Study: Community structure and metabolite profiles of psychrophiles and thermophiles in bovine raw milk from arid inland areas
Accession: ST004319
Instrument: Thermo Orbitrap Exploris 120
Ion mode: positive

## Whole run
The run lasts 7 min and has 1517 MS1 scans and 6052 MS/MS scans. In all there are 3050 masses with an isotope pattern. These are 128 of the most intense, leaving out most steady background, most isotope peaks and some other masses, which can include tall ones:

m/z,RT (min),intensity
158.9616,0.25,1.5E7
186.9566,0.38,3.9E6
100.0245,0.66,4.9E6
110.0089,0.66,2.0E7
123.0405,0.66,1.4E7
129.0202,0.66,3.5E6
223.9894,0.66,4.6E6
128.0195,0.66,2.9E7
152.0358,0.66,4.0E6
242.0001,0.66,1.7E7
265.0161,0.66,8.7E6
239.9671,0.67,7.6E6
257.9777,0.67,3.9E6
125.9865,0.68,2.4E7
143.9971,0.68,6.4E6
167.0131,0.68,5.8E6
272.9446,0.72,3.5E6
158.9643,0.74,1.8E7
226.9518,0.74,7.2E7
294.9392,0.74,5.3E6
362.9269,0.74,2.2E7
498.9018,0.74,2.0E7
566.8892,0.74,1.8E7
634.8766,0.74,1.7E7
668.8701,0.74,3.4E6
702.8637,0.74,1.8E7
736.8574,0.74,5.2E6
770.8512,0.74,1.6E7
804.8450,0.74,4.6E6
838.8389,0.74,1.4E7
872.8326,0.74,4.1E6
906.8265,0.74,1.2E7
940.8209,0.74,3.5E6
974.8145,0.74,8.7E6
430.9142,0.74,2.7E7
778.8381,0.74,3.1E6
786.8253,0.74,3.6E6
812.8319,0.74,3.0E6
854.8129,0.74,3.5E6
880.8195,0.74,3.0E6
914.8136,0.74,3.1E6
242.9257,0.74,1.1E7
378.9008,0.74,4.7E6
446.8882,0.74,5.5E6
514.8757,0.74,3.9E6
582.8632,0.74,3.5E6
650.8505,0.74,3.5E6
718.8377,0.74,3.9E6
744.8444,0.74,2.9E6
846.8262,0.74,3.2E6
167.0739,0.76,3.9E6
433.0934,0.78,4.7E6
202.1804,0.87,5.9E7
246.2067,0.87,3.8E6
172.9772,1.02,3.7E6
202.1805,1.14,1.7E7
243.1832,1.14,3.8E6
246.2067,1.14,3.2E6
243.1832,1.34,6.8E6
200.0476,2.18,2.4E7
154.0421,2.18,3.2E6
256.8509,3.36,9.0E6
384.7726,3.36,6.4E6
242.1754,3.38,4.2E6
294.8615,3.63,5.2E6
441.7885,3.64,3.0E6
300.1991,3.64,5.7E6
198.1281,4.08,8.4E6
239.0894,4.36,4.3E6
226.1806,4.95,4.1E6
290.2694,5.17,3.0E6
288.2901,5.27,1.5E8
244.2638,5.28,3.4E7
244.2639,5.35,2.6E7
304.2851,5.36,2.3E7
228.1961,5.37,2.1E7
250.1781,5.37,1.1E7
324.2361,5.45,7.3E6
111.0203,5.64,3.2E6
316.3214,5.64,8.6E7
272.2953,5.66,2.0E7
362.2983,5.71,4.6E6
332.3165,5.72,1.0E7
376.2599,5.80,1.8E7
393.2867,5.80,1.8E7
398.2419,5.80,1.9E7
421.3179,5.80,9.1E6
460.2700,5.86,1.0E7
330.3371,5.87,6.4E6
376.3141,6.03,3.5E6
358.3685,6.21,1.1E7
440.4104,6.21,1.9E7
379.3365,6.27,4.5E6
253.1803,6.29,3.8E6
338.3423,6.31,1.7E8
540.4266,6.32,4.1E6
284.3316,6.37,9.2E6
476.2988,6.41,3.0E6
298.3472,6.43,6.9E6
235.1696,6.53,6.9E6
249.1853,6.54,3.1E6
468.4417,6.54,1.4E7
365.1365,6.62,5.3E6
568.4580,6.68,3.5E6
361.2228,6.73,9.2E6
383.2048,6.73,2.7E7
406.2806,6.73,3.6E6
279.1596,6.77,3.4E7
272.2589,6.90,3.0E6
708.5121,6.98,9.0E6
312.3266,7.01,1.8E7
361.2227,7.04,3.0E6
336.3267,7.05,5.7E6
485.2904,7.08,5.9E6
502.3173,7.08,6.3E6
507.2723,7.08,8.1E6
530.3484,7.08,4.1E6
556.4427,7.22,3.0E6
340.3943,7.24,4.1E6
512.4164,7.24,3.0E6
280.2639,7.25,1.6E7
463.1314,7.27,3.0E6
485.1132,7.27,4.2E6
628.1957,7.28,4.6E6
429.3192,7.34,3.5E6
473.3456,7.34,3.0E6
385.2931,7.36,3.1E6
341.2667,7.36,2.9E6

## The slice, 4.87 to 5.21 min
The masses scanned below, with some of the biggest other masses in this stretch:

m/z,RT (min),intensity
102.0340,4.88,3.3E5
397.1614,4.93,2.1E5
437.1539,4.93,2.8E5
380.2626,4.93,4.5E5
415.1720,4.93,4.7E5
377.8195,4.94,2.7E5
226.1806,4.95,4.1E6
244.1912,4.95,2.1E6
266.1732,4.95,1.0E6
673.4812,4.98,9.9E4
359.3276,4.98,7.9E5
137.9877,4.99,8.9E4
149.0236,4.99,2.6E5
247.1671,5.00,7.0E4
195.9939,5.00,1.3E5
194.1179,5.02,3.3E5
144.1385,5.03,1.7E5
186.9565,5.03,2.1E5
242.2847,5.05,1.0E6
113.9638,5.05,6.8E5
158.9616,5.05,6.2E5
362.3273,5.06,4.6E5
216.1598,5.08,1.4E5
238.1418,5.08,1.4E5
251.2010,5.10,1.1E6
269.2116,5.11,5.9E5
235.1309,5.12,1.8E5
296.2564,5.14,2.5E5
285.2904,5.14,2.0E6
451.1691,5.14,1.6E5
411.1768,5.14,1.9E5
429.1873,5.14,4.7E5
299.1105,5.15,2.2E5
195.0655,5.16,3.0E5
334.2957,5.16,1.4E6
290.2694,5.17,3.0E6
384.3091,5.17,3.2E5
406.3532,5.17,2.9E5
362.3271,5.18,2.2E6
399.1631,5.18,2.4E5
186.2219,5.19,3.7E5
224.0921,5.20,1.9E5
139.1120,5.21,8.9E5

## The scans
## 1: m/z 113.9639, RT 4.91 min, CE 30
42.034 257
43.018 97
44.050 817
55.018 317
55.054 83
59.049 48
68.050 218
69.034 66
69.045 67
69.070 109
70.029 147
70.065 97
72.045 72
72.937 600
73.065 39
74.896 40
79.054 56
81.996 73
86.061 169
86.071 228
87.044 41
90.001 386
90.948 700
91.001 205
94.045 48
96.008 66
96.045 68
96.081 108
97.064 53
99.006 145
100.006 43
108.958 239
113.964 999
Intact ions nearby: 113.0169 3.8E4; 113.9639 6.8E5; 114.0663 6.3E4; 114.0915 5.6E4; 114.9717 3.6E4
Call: Likely iron adduct ion: FeC2H4NO+.

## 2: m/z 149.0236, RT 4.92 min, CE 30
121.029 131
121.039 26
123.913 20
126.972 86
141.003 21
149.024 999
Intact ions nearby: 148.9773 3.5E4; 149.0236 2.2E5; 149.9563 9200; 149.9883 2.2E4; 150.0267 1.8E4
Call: Neutral losses: CO to 121.029. Ion formula C8H5O3+; adduct and structure open.

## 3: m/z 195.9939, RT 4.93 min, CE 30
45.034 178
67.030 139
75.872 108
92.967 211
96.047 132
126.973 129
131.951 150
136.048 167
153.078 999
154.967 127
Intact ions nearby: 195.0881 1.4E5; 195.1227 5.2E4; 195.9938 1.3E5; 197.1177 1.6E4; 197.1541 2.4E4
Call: Formula: undetermined. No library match.

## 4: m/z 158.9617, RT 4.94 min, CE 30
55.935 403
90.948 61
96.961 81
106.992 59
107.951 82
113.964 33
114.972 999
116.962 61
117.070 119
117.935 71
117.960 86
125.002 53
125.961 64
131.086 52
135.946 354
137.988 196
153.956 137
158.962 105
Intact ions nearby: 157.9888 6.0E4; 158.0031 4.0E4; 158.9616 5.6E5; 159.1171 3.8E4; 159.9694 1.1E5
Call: Reads as salt cluster ion.

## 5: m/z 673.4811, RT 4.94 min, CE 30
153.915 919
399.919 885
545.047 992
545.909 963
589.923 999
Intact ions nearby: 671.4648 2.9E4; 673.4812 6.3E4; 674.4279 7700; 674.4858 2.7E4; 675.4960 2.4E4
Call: Ion formula probably C37H70O8P+. A better scan would help confirm this. Much of the strong signal is not assigned to this ion.

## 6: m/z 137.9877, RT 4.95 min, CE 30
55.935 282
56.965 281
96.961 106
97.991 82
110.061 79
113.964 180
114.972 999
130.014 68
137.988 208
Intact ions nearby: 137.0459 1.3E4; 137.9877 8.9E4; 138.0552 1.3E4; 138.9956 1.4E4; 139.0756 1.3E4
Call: Reads as inorganic or metal-containing ion.

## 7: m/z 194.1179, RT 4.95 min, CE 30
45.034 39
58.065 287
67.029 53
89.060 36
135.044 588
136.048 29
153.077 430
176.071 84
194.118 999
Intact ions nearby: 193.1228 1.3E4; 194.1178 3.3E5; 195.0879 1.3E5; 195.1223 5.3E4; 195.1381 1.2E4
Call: Neutral losses: C3H9N to 135.044. C11H16NO2+; most likely C11H15NO2 as [M+H]+. No structure assigned.
Chance of each structure for C11H15NO2 [M+H]+: 1,3-Benzodioxolylbutanamine, CCC(N)Cc1ccc2c(c1)OCO2 0.14 | something else 0.86

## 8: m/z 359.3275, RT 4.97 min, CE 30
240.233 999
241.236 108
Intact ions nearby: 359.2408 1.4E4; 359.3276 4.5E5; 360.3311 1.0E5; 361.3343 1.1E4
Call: [M]+ of C20H43N2O3; probably CCCCCCCCCCCC(=O)NCCC[N+](C)(C)CC(O)CO or a near isomer. Likely class: Fatty Acyls.

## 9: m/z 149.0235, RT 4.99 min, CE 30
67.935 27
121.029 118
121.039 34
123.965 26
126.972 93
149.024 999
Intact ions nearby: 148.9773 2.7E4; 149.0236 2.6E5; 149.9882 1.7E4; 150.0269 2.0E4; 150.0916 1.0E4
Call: Neutral losses: CO to 121.029. Ion formula C8H5O3+; adduct and structure open.

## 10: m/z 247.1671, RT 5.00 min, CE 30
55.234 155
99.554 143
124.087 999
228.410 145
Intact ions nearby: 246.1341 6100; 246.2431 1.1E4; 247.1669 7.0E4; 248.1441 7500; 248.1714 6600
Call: Likely 3,3'-Iminobispropanenitrile, N#CCCNCCC#N (C6H9N3, [2M+H]+). Another ion of the same compound would help confirm this.

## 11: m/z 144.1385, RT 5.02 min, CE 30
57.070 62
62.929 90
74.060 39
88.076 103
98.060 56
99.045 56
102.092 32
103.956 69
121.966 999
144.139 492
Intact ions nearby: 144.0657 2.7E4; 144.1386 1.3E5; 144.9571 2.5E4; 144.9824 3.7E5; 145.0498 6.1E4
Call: Neutral losses: C4H8 to 88.076. C8H18NO+; most likely C8H17NO as [M+H]+. No structure assigned. Much of the strong signal is not assigned to this ion.

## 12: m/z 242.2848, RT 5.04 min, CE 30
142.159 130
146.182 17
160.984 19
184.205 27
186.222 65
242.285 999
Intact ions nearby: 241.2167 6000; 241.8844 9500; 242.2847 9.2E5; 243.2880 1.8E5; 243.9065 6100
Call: Ion formula C16H36N+; adduct and structure open. Likely class: Organonitrogen compounds.

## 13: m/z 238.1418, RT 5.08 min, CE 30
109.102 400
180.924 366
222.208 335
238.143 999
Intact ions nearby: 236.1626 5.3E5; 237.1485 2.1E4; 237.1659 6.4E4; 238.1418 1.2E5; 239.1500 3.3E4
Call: Ion formula C11H21NNaO3+; adduct and structure open. Another ion of the same compound would help confirm this.

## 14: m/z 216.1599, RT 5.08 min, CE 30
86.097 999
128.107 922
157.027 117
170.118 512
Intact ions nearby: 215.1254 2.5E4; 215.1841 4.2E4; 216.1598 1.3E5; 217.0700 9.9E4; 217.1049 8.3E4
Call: [M+H]+ of C11H21NO3: Ethyl 3-(N-butylacetamido)propionate, CCCCN(CCC(=O)OCC)C(C)=O. Likely class: Carboxylic acids and derivatives.
Chance of each structure for C11H21NO3 [M+H]+: Ethyl 3-(N-butylacetamido)propionate, CCCCN(CCC(=O)OCC)C(C)=O 0.95 | something else 0.05

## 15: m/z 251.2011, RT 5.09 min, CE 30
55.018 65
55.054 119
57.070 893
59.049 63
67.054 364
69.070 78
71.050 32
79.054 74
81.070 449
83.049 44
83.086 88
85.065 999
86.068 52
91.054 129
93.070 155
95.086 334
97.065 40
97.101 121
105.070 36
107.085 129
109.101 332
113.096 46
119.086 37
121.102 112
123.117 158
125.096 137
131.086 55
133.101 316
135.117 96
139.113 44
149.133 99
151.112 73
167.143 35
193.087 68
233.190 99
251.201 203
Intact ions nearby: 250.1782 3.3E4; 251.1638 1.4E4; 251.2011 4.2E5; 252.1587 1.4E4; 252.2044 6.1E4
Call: Ion formula C16H27O2+; adduct and structure open.

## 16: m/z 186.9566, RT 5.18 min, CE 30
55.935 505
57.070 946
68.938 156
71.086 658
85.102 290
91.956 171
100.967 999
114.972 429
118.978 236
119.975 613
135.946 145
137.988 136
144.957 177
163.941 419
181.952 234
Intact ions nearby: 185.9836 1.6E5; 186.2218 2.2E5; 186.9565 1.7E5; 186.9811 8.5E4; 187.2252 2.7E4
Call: Reads as inorganic or metal-containing ion. The spectrum may be mixed.

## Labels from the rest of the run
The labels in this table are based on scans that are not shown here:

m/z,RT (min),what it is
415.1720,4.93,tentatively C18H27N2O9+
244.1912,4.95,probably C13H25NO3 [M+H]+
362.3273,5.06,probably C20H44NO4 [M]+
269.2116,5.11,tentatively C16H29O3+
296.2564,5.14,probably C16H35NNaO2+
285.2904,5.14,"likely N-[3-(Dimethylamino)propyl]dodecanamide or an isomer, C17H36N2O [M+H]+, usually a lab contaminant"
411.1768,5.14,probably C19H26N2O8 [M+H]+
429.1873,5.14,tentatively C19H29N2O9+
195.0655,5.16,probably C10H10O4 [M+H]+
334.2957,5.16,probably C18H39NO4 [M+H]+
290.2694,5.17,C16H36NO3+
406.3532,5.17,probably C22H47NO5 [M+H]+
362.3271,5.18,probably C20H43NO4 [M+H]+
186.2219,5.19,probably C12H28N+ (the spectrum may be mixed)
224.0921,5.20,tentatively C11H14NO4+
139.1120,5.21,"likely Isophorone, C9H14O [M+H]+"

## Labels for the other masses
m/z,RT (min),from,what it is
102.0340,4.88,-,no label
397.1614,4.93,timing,probably [M+H-H2O]+ of the molecule that gives 415.1720 (tentatively C18H26N2O9)
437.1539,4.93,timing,probably [M+Na]+ of the molecule that gives 415.1720 (tentatively C18H26N2O9)
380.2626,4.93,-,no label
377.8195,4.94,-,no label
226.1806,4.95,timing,probably [M+H-H2O]+ of the molecule that gives 244.1912 (C13H25NO3)
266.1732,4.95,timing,probably [M+Na]+ of the molecule that gives 244.1912 (C13H25NO3)
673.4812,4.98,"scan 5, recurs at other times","tentatively C37H70O8P+ (the spectrum may be mixed) (perhaps background, or a peak's tail)"
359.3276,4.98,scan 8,"likely CCCCCCCCCCCC(=O)NCCC[N+](C)(C)CC(O)CO or an isomer, C20H43N2O3 [M]+, usually a lab contaminant"
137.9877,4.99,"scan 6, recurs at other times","probably an inorganic or metal-containing ion (perhaps background, or a peak's tail)"
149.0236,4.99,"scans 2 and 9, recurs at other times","probably C8H5O3+ (perhaps background, or a peak's tail)"
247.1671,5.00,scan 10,"likely 3,3'-Iminobispropanenitrile, C6H9N3 [2M+H]+"
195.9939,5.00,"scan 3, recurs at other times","no label (perhaps background, or a peak's tail)"
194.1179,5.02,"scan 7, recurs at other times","probably C11H15NO2 [M+H]+ (perhaps background, or a peak's tail)"
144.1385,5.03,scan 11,probably C8H17NO [M+H]+ (the spectrum may be mixed)
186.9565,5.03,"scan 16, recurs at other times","probably an inorganic or metal-containing ion (perhaps background, or a peak's tail)"
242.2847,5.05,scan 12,C16H36N+
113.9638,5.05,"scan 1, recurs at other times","probably an iron adduct ion (perhaps background, or a peak's tail)"
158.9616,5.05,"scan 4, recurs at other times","probably a salt cluster ion (perhaps background, or a peak's tail)"
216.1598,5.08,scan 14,"Ethyl 3-(N-butylacetamido)propionate, C11H21NO3 [M+H]+"
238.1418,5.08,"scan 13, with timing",probably [M+Na]+ of the molecule that gives 216.1598 (Ethyl 3-(N-butylacetamido)propionate)
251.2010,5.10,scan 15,C16H27O2+
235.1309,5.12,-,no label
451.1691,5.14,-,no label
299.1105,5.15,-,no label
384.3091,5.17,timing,probably [M+Na]+ of the molecule that gives 362.3271 (C20H43NO4)
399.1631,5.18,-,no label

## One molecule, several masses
- At 4.93 min, 3 masses probably come from one molecule, C18H26N2O9: 415.1720 [M+H]+, 437.1539 [M+Na]+ and 397.1614 [M+H-H2O]+.
- At 4.95 min, 3 masses probably come from one molecule, C13H25NO3: 244.1912 [M+H]+, 266.1732 [M+Na]+ and 226.1806 [M+H-H2O]+.
- At 5.08 min, 2 masses probably come from one molecule, Ethyl 3-(N-butylacetamido)propionate (C11H21NO3): 216.1598 [M+H]+ and 238.1418 [M+Na]+.
- At 5.18 min, 2 masses probably come from one molecule, C20H43NO4: 362.3271 [M+H]+ and 384.3091 [M+Na]+.